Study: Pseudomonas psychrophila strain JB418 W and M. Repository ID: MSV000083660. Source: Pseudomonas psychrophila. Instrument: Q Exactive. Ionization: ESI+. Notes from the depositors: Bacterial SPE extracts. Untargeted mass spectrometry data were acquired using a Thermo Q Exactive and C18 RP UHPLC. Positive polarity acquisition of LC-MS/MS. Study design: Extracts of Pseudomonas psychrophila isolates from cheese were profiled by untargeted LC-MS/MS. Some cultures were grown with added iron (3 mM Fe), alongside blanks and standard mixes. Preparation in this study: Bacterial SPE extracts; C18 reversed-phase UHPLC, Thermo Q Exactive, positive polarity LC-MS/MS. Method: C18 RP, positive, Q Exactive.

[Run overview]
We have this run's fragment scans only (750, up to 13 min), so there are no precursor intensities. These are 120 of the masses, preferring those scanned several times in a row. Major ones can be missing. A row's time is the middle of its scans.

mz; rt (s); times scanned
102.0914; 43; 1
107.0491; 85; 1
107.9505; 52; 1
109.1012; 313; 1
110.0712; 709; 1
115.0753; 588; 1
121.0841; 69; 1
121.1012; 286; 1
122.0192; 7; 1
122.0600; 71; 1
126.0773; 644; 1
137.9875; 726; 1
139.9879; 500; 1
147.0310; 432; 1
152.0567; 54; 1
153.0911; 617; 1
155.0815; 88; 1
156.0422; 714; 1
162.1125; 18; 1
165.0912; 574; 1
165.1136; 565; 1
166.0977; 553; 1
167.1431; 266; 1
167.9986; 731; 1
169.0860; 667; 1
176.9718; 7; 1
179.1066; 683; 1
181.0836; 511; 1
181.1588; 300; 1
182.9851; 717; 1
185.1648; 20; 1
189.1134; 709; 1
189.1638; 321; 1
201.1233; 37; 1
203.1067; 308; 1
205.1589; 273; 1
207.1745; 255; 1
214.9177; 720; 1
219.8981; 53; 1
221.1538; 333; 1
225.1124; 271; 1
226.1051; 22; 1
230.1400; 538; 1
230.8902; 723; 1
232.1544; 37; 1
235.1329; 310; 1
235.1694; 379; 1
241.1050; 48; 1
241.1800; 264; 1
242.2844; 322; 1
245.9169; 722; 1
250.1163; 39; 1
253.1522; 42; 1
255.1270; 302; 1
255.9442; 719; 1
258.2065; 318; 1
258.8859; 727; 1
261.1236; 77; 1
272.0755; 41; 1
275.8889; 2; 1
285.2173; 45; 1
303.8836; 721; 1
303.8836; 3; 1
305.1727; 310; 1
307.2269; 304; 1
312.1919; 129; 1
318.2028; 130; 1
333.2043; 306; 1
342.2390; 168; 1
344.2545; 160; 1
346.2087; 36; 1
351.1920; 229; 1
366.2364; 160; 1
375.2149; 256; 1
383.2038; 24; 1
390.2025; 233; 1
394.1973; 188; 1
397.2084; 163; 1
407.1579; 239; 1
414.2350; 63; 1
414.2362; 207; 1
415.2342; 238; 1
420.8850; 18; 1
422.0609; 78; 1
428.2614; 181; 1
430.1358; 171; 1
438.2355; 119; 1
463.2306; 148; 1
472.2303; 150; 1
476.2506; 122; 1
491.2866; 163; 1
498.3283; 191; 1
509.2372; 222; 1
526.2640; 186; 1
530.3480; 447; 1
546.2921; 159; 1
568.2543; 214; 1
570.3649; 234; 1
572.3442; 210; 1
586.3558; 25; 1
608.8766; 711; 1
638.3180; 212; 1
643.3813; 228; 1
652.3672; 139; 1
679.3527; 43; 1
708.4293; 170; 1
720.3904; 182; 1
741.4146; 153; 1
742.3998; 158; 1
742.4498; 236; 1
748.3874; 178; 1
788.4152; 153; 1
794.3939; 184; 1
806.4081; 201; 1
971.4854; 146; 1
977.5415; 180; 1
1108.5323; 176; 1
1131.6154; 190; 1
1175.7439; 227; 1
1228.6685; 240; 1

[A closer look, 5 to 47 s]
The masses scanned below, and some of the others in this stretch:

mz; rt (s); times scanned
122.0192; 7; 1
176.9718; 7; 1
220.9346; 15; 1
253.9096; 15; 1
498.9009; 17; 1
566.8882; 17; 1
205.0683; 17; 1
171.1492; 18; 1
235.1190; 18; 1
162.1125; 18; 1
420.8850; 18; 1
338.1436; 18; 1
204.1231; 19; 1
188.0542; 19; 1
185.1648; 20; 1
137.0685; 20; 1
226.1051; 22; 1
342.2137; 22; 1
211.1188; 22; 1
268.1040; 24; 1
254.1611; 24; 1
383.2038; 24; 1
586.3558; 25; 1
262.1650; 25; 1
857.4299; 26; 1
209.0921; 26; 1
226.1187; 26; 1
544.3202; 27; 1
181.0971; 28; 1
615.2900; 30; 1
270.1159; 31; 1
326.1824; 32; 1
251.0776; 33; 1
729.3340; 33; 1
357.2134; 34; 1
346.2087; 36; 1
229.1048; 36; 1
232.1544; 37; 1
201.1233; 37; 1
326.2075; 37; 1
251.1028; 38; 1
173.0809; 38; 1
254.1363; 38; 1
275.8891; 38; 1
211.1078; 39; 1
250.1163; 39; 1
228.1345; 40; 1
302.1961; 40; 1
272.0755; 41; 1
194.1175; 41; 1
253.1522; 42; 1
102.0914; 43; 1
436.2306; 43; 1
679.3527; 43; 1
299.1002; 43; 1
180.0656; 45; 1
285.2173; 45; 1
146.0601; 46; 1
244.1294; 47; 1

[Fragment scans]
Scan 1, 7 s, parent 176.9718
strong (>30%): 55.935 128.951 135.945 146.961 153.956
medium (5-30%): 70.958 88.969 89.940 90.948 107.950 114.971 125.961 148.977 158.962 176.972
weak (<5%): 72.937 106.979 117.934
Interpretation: Reads as inorganic or metal-containing ion.

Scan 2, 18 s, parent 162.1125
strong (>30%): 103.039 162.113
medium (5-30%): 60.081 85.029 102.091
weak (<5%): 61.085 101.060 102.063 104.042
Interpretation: Composition C7H16NO3+; not identified further.
Peaks:
m/z 60.081 C3H10N+
m/z 85.029 C4H5O2+
m/z 102.091 C5H12NO+ (C2H4O2 lost)
m/z 103.039 C4H7O3+ (C3H9N lost)
m/z 162.113 C7H16NO3+ precursor

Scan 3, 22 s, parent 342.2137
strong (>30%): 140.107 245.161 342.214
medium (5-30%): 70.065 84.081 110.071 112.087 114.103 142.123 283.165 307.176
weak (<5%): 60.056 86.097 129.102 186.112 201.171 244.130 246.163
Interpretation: C15H28N5O4+; most likely C15H27N5O4 as [M+H]+. No structure assigned.
Peaks:
m/z 70.065 C4H8N+
m/z 84.081 C5H10N+
m/z 110.071 C5H8N3+
m/z 112.087 C5H10N3+
m/z 114.103 C5H12N3+
m/z 129.102 C6H13N2O+
m/z 140.107 C8H14NO+
m/z 142.123 C8H16NO+
m/z 245.161 C10H21N4O3+ (C5H7NO lost)
m/z 283.165 C14H23N2O4+ (CH5N3 lost)
m/z 307.176 C15H23N4O3+ (H2O + NH3 lost)
m/z 342.214 C15H28N5O4+ precursor

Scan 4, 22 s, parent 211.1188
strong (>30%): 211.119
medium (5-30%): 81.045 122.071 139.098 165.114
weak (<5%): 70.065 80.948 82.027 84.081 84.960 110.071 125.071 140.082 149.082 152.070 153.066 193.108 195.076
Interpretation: C9H15N4O2+; most likely C9H14N4O2 as [M+H]+. No structure assigned.
Ranked candidates for C9H14N4O2 [M+H]+:
Cc1ncc(CNC(=O)C(C)O)c(N)n1 (in silico) (0.13)
other (0.87)
Peaks:
m/z 70.065 C4H8N+
m/z 81.045 C4H5N2+
m/z 84.081 C5H10N+
m/z 110.071 C5H8N3+
m/z 122.071 C6H8N3+ (C3H7NO2 lost)
m/z 125.071 C6H9N2O+ (C3H6N2O lost)
m/z 139.098 C6H11N4+ (C3H4O2 lost)
m/z 140.082 C6H10N3O+ (C3H5NO lost)
m/z 149.082 C7H9N4+ (C2H6O2 lost)
m/z 152.070 C8H10NO2+ (CH5N3 lost)
m/z 153.066 C7H9N2O2+ (C2H6N2 lost)
m/z 165.114 C8H13N4+ (CH2O2 lost)
m/z 193.108 C9H13N4O+ (H2O lost)
m/z 211.119 C9H15N4O2+ precursor

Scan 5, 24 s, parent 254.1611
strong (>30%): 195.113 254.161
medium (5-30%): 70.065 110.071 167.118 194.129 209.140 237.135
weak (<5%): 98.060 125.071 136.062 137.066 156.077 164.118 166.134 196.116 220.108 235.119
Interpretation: Composition C11H20N5O2+; not identified further.
Peaks:
m/z 70.065 C4H8N+
m/z 110.071 C5H8N3+
m/z 167.118 C9H15N2O+ (C2H5N3O lost)
m/z 194.129 C10H16N3O+ (CH4N2O lost)
m/z 195.113 C10H15N2O2+ (CH5N3 lost)
m/z 209.140 C10H17N4O+ (CH3NO lost)
m/z 237.135 C11H17N4O2+ (NH3 lost)
m/z 254.161 C11H20N5O2+ precursor

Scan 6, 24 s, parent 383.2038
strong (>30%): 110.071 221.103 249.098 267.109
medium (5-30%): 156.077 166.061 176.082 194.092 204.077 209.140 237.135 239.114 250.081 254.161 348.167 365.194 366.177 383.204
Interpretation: C16H27N6O5+; most likely C16H26N6O5 as [M+H]+. No structure assigned.
Ranked candidates for C16H26N6O5 [M+H]+:
CC(C)C(NC(=O)C(Cc1cnc[nH]1)NC(=O)C(N)CCC(=O)O)C(N)=O (in silico) (0.22)
other (0.78)
Peaks:
m/z 110.071 C5H8N3+
m/z 156.077 C6H10N3O2+
m/z 166.061 C7H8N3O2+
m/z 176.082 C9H10N3O+
m/z 194.092 C9H12N3O2+
m/z 204.077 C10H10N3O2+
m/z 209.140 C10H17N4O+
m/z 221.103 C10H13N4O2+
m/z 237.135 C11H17N4O2+
m/z 239.114 C10H15N4O3+
m/z 249.098 C11H13N4O3+
m/z 250.081 C9H10N6O3+•
m/z 254.161 C11H20N5O2+
m/z 267.109 C11H15N4O4+
m/z 348.167 C16H22N5O4+ (H2O + NH3 lost)
m/z 365.194 C16H25N6O4+ (H2O lost)
m/z 366.177 C16H24N5O5+ (NH3 lost)
m/z 383.204 C16H27N6O5+ precursor

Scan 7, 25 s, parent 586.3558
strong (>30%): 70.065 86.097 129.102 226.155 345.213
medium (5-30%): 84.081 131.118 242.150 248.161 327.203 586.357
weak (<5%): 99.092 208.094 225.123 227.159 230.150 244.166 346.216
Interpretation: C26H48N7O8+; most likely C26H47N7O8 as [M+H]+. No structure assigned.
Peaks:
m/z 70.065 C4H8N+
m/z 84.081 C5H10N+
m/z 86.097 C5H12N+
m/z 129.102 C6H13N2O+
m/z 131.118 C6H15N2O+
m/z 208.094 C7H10N7O+
m/z 225.123 C11H17N2O3+
m/z 226.155 C11H20N3O2+
m/z 242.150 C11H20N3O3+
m/z 248.161 C10H22N3O4+
m/z 327.203 C15H27N4O4+
m/z 345.213 C15H29N4O5+
m/z 586.357 C26H48N7O8+ precursor

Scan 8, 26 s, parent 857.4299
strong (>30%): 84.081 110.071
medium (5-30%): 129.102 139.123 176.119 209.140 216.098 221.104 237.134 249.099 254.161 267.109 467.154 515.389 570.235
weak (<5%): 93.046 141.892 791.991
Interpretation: Fragments with one fitting formula: 139.123 C8H15N2+, 129.102 C6H13N2O+, 110.071 C5H8N3+, 84.081 C5H10N+. Possible markers: 110.071 (histidine immonium), 84.081 (lysine or pipecolate immonium).

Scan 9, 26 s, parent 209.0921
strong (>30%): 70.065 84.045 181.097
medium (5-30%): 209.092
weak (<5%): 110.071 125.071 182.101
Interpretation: Composition C10H13N2O3+; not identified further.
Peaks:
m/z 70.065 C4H8N+
m/z 84.045 C4H6NO+
m/z 181.097 C9H13N2O2+ (CO lost)
m/z 209.092 C10H13N2O3+ precursor

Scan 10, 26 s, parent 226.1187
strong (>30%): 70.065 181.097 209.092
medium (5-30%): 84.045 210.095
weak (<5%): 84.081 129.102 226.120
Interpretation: Composition C10H16N3O3+; not identified further. Likely class: Carboxylic acids and derivatives.
Peaks:
m/z 70.065 C4H8N+
m/z 84.045 C4H6NO+
m/z 129.102 C6H13N2O+ (C4H3NO2 lost)
m/z 181.097 C9H13N2O2+ (CH3NO lost)
m/z 209.092 C10H13N2O3+ (NH3 lost)
m/z 226.120 C10H16N3O3+ precursor

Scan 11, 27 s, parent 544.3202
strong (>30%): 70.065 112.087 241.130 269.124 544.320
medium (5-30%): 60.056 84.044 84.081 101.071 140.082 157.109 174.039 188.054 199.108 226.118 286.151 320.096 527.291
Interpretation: Fragments with one fitting formula: 157.109 C6H13N4O+, 140.082 C6H10N3O+, 112.087 C5H10N3+, 101.071 C4H9N2O+, 84.081 C5H10N+, 84.044 C4H6NO+, 70.065 C4H8N+. Possible markers: 70.065 (proline immonium).

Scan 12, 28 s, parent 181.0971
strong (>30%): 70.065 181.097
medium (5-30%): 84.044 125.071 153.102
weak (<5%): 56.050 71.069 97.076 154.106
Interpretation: Composition C9H13N2O2+; not identified further. Possibly formed in the source.
Peaks:
m/z 70.065 C4H8N+
m/z 84.044 C4H6NO+ (C5H7NO lost)
m/z 97.076 C5H9N2+ (C4H4O2 lost)
m/z 125.071 C6H9N2O+ (C3H4O lost)
m/z 153.102 C8H13N2O+ (CO lost)
m/z 181.097 C9H13N2O2+ precursor

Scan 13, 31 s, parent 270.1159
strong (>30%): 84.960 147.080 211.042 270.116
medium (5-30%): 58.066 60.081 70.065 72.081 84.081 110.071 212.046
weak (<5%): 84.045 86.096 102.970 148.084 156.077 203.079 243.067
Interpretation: Composition C13H20NO3S+; not identified further.
Peaks:
m/z 58.066 C3H8N+
m/z 60.081 C3H10N+
m/z 70.065 C4H8N+
m/z 72.081 C4H10N+
m/z 84.081 C5H10N+
m/z 147.080 C10H11O+
m/z 211.042 C10H11O3S+ (C3H9N lost)
m/z 270.116 C13H20NO3S+ precursor

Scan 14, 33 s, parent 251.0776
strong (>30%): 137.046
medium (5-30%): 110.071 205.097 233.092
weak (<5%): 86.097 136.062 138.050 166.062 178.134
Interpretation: C10H11N4O4+; most likely C10H10N4O4 as [M+H]+. No structure assigned.
Ranked candidates:
Inosine, O=c1nc[nH]c2c1ncn2C1OC(CO)C(O)C1O as [M+H-H2O]+ (0.10)
O=c1[nH]cnc2c1ncn2C1C=C(O)C(CO)O1 as [M+H]+ (in silico) (0.06)
O=c1[nH]cnc2c1ncn2C1OC(CO)C2OC21 as [M+H]+ (0.06)
OCC1C=C(O)C(n2cnc3c(O)ncnc32)O1 as [M+H]+ (in silico) (0.04)
other (0.74)
Peaks:
m/z 110.071 C5H8N3+
m/z 137.046 C5H5N4O+

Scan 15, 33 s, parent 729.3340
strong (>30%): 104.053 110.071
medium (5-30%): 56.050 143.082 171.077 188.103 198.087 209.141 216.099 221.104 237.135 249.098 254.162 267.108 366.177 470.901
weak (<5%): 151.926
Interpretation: Fragments with one fitting formula: 171.077 C7H11N2O3+, 143.082 C6H11N2O2+, 110.071 C5H8N3+, 56.050 C3H6N+. Possible markers: 110.071 (histidine immonium).

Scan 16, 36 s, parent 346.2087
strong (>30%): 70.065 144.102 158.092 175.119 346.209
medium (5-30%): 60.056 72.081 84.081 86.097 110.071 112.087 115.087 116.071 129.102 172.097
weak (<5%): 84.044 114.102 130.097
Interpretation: Level 3: related to the [M+H]+ ion of isoleucylarginine, CCC(C)C(N)C(=O)NC(CCCN=C(N)N)C(=O)O, with +C2H2O2 (+58.0055 Da). That gives C14H27N5O5 ([M+H]+). The link is tentative.
Peaks:
m/z 70.065 C4H8N+
m/z 72.081 C4H10N+
m/z 84.044 C4H6NO+
m/z 84.081 C5H10N+
m/z 86.097 C5H12N+
m/z 110.071 C5H8N3+
m/z 112.087 C5H10N3+
m/z 114.102 C5H12N3+
m/z 115.087 C5H11N2O+
m/z 116.071 C5H10NO2+
m/z 129.102 C6H13N2O+
m/z 130.097 C5H12N3O+
m/z 144.102 C7H14NO2+
m/z 158.092 C6H12N3O2+
m/z 175.119 C6H15N4O2+
m/z 346.209 C14H28N5O5+ precursor

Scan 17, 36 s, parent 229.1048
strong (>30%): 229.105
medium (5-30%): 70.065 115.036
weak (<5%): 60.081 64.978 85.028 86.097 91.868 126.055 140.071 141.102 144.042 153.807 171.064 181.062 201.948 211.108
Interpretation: Fragments with one fitting formula: 86.097 C5H12N+, 70.065 C4H8N+, 60.081 C3H10N+. Possible markers: 70.065 (proline immonium).

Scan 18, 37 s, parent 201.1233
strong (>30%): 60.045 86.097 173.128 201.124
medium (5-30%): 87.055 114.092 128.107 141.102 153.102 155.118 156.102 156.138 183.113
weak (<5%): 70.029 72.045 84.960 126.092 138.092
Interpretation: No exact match. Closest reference: Ser-Ile, CCC(C)C(NC(=O)C(N)CO)C(=O)O ([M+H]+ 219.1339), shifted by -18.0106 (-H2O). Ion formula C9H17N2O3+. The link is tentative.
Peaks:
m/z 60.045 C2H6NO+
m/z 70.029 C3H4NO+
m/z 86.097 C5H12N+
m/z 87.055 C3H7N2O+
m/z 114.092 C6H12NO+ (C3H5NO2 lost)
m/z 126.092 C7H12NO+ (C2H5NO2 lost)
m/z 128.107 C7H14NO+ (C2H3NO2 lost)
m/z 155.118 C8H15N2O+ (CH2O2 lost)
m/z 173.128 C8H17N2O2+ (CO lost)
m/z 183.113 C9H15N2O2+ (H2O lost)
m/z 201.124 C9H17N2O3+ precursor

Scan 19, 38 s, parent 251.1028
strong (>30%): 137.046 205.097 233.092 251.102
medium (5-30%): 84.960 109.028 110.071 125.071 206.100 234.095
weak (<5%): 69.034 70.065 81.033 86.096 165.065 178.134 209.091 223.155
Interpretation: Composition C12H15N2O4+; not identified further.
Peaks:
m/z 69.034 C4H5O+
m/z 70.065 C4H8N+
m/z 109.028 C6H5O2+
m/z 125.071 C6H9N2O+
m/z 205.097 C11H13N2O2+ (CH2O2 lost)
m/z 209.091 C10H13N2O3+ (C2H2O lost)
m/z 233.092 C12H13N2O3+ (H2O lost)
m/z 251.102 C12H15N2O4+ precursor

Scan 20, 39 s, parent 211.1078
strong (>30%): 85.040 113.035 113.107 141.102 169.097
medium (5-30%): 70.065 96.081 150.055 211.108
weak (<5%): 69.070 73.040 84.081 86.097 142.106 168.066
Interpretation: Composition C10H15N2O3+; not identified further. Likely class: Carboxylic acids and derivatives.
Ranked candidates for C10H14N2O3 [M+H]+:
1-acetyl-3-(2-methylpropylidene)piperazine-2,5-dione, CC(=O)N1CC(=O)NC(=CC(C)C)C1=O (0.16)
other (0.84)
Peaks:
m/z 69.070 C5H9+
m/z 70.065 C4H8N+
m/z 85.040 C3H5N2O+
m/z 86.097 C5H12N+
m/z 96.081 C6H10N+
m/z 113.035 C4H5N2O2+ (C6H10O lost)
m/z 113.107 C6H13N2+ (C4H2O3 lost)
m/z 141.102 C7H13N2O+ (C3H2O2 lost)
m/z 150.055 C8H8NO2+ (C2H7NO lost)
m/z 169.097 C8H13N2O2+ (C2H2O lost)
m/z 211.108 C10H15N2O3+ precursor

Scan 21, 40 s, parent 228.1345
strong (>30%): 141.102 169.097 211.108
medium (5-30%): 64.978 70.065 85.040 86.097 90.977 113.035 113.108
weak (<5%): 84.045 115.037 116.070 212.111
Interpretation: C10H18N3O3+; most likely C10H17N3O3 as [M+H]+. No structure assigned. Likely class: Carboxylic acids and derivatives.
Ranked candidates for C10H17N3O3 [M+H]+:
Cordycedipeptide A, CCC(C)C1NC(=O)C(CC(N)=O)NC1=O (0.39)
CC(C)CC1NC(=O)C(CC(N)=O)NC1=O (0.20)
other (0.41)
Peaks:
m/z 70.065 C4H8N+
m/z 85.040 C3H5N2O+
m/z 86.097 C5H12N+
m/z 113.035 C4H5N2O2+
m/z 113.108 C6H13N2+
m/z 141.102 C7H13N2O+ (C3H5NO2 lost)
m/z 169.097 C8H13N2O2+ (C2H5NO lost)
m/z 211.108 C10H15N2O3+ (NH3 lost)

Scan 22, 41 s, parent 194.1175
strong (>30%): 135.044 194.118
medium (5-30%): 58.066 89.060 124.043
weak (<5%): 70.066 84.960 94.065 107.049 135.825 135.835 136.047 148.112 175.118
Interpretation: Tentatively (4-carboxyphenyl)methyl-trimethylazanium, C[N+](C)(C)Cc1ccc(C(=O)O)cc1 (C11H16NO2, [M]+).
Ranked candidates for C11H16NO2 [M]+:
(4-carboxyphenyl)methyl-trimethylazanium, C[N+](C)(C)Cc1ccc(C(=O)O)cc1 (0.55)
(3-carboxyphenyl)methyl-trimethylazanium, C[N+](C)(C)Cc1cccc(C(=O)O)c1 (0.06)
other (0.39)
Peaks:
m/z 58.066 C3H8N+
m/z 94.065 C6H8N+
m/z 107.049 C7H7O+ (C4H9NO lost)
m/z 135.044 C8H7O2+ (C3H9N lost)
m/z 148.112 C10H14N+ (CH2O2 lost)
m/z 194.118 C11H16NO2+ precursor

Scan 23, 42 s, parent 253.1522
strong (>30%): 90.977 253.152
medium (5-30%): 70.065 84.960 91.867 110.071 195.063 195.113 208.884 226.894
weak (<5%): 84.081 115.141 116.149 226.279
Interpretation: Fragments with one fitting formula: 84.081 C5H10N+, 70.065 C4H8N+. Possible markers: 70.065 (proline immonium).

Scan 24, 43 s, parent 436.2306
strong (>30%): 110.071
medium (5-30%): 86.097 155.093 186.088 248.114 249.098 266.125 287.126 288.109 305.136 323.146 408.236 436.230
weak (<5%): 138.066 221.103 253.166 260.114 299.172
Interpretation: C19H30N7O5+; most likely C19H29N7O5 as [M+H]+. No structure assigned.
Peaks:
m/z 86.097 C5H12N+
m/z 110.071 C5H8N3+
m/z 155.093 C6H11N4O+
m/z 186.088 C7H12N3O3+
m/z 221.103 C10H13N4O2+
m/z 248.114 C11H14N5O2+
m/z 249.098 C11H13N4O3+
m/z 260.114 C12H14N5O2+
m/z 266.125 C11H16N5O3+
m/z 287.126 C13H15N6O2+
m/z 288.109 C13H14N5O3+
m/z 299.172 C13H23N4O4+
m/z 305.136 C13H17N6O3+
m/z 323.146 C13H19N6O4+
m/z 408.236 C18H30N7O4+ (CO lost)
m/z 436.230 C19H30N7O5+ precursor

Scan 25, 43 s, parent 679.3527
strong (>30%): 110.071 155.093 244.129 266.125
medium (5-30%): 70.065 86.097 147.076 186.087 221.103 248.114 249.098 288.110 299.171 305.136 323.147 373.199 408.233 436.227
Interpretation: C29H47N10O9+; most likely C29H46N10O9 as [M+H]+. No structure assigned. Likely class: Polypeptides.
Peaks:
m/z 70.065 C4H8N+
m/z 86.097 C5H12N+
m/z 110.071 C5H8N3+
m/z 147.076 C5H11N2O3+
m/z 155.093 C6H11N4O+
m/z 186.087 C7H12N3O3+
m/z 221.103 C10H13N4O2+
m/z 244.129 C10H18N3O4+
m/z 249.098 C11H13N4O3+
m/z 266.125 C11H16N5O3+
m/z 288.110 C13H14N5O3+
m/z 299.171 C13H23N4O4+
m/z 305.136 C13H17N6O3+
m/z 323.147 C13H19N6O4+
m/z 373.199 C18H25N6O3+
m/z 408.233 C17H34N3O8+
m/z 436.227 C14H30N9O7+

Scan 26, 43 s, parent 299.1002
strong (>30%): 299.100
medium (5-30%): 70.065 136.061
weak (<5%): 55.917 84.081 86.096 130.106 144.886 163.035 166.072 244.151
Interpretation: Tentatively JS-3, O=C1NC(Cc2ccc(O)c(O)c2)C(=O)N2CCCC12 or a related isomer (C14H16N2O4, [M+Na]+). Likely class: Carboxylic acids and derivatives. This ion alone may not settle the call.
Peaks:
m/z 70.065 C4H8N+
m/z 84.081 C5H10N+
m/z 86.096 C5H12N+
m/z 136.061 C4H10NO4+
m/z 299.100 C14H16N2NaO4+ precursor

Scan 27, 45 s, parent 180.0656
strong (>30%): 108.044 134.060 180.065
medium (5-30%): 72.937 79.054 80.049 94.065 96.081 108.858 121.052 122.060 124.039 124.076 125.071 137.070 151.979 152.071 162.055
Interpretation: Composition C9H10NO3+; not identified further.
Ranked candidates:
CC1C(=O)OCc2ccc(C=O)n21 as [M+H]+ (0.19)
Adrenochrome, CN1CC(O)C2=CC(=O)C(=O)C=C21 as [M+H]+ (0.05)
O=C(O)CCC(=O)c1cccnc1 as [M+H]+ (0.04)
alapyridaine, CC(C(=O)[O-])[n+]1cc(O)ccc1CO as [M+H-H2O]+ (0.03)
other (0.69)
Peaks:
m/z 79.054 C6H7+
m/z 80.049 C5H6N+
m/z 94.065 C6H8N+ (C3H2O3 lost)
m/z 96.081 C6H10N+ (C3O3 lost)
m/z 108.044 C6H6NO+ (C3H4O2 lost)
m/z 121.052 C7H7NO+•
m/z 122.060 C7H8NO+ (C2H2O2 lost)
m/z 124.039 C6H6NO2+ (C3H4O lost)
m/z 124.076 C7H10NO+ (C2O2 lost)
m/z 134.060 C8H8NO+ (CH2O2 lost)
m/z 152.071 C8H10NO2+ (CO lost)
m/z 162.055 C9H8NO2+ (H2O lost)
m/z 180.065 C9H10NO3+ precursor

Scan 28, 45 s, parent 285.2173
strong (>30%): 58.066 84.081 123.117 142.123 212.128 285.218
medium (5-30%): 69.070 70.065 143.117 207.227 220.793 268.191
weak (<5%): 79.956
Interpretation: C15H29N2O3+; most likely C15H28N2O3 as [M+H]+. No structure assigned.
Ranked candidates for C15H28N2O3 [M+H]+:
CC1(C)CC(NC(=O)CCCCC(=O)O)CC(C)(C)N1 (0.10)
other (0.90)
Peaks:
m/z 58.066 C3H8N+
m/z 69.070 C5H9+
m/z 70.065 C4H8N+
m/z 84.081 C5H10N+
m/z 123.117 C9H15+
m/z 142.123 C8H16NO+
m/z 212.128 C11H18NO3+ (C4H11N lost)
m/z 268.191 C15H26NO3+ (NH3 lost)
m/z 285.218 C15H29N2O3+ precursor

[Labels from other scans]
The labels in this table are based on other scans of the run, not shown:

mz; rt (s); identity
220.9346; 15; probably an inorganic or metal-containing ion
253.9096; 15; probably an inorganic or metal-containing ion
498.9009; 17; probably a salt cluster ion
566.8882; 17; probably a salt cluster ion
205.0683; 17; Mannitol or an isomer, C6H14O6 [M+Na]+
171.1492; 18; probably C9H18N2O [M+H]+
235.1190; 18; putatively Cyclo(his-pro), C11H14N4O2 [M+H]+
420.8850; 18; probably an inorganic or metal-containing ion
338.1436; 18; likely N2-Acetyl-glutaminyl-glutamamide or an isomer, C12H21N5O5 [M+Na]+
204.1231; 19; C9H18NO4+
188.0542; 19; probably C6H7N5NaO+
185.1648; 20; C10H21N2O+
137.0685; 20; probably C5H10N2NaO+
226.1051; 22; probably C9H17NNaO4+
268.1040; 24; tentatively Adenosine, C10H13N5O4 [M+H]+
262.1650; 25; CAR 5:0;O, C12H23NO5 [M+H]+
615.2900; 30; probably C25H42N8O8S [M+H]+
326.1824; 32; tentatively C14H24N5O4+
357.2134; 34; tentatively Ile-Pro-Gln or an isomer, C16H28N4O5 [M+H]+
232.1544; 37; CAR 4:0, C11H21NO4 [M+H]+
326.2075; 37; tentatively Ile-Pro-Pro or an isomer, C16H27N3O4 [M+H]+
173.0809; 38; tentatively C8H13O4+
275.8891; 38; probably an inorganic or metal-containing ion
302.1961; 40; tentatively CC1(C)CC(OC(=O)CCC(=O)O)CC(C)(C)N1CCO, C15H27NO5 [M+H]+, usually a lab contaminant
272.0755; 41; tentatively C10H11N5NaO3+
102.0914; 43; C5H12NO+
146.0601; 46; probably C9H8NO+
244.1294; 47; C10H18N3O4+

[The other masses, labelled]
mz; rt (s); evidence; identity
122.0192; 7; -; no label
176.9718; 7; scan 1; probably an inorganic or metal-containing ion
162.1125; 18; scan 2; C7H16NO3+
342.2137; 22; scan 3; probably C15H27N5O4 [M+H]+
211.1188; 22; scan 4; probably C9H14N4O2 [M+H]+
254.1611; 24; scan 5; C11H20N5O2+
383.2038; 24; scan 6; probably C16H26N6O5 [M+H]+
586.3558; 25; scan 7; probably C26H47N7O8 [M+H]+
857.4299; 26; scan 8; no label
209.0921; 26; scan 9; C10H13N2O3+
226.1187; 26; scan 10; C10H16N3O3+
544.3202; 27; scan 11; no label
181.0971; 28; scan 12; C9H13N2O2+
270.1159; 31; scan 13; C13H20NO3S+
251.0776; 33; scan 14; probably C10H10N4O4 [M+H]+
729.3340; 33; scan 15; no label
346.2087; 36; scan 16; probably C14H27N5O5 [M+H]+
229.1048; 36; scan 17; no label
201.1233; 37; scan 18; C9H17N2O3+
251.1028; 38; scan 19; C12H15N2O4+
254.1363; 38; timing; probably [M+Na]+ of the molecule that gives 232.1544 (CAR 4:0)
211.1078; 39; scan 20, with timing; probably [M+H-NH3]+ of the molecule that gives 228.1345 (C10H17N3O3)
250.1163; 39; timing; probably [M+Na]+ of the molecule that gives 228.1345 (C10H17N3O3)
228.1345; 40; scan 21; probably C10H17N3O3 [M+H]+
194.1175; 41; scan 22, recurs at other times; tentatively (4-carboxyphenyl)methyl-trimethylazanium, C11H16NO2 [M]+, usually a lab contaminant (perhaps background, or a peak's tail)
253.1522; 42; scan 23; no label
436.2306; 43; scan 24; probably C19H29N7O5 [M+H]+
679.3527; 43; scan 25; probably C29H46N10O9 [M+H]+
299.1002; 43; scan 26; tentatively JS-3 or an isomer, C14H16N2O4 [M+Na]+
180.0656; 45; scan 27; C9H10NO3+
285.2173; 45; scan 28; probably C15H28N2O3 [M+H]+

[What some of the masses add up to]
- At 37 s, 2 masses probably come from one molecule, CAR 4:0 (C11H21NO4): 232.1544 [M+H]+ and 254.1363 [M+Na]+.
- At 40 s, 3 masses probably come from one molecule, C10H17N3O3: 228.1345 [M+H]+, 250.1163 [M+Na]+ and 211.1078 [M+H-NH3]+.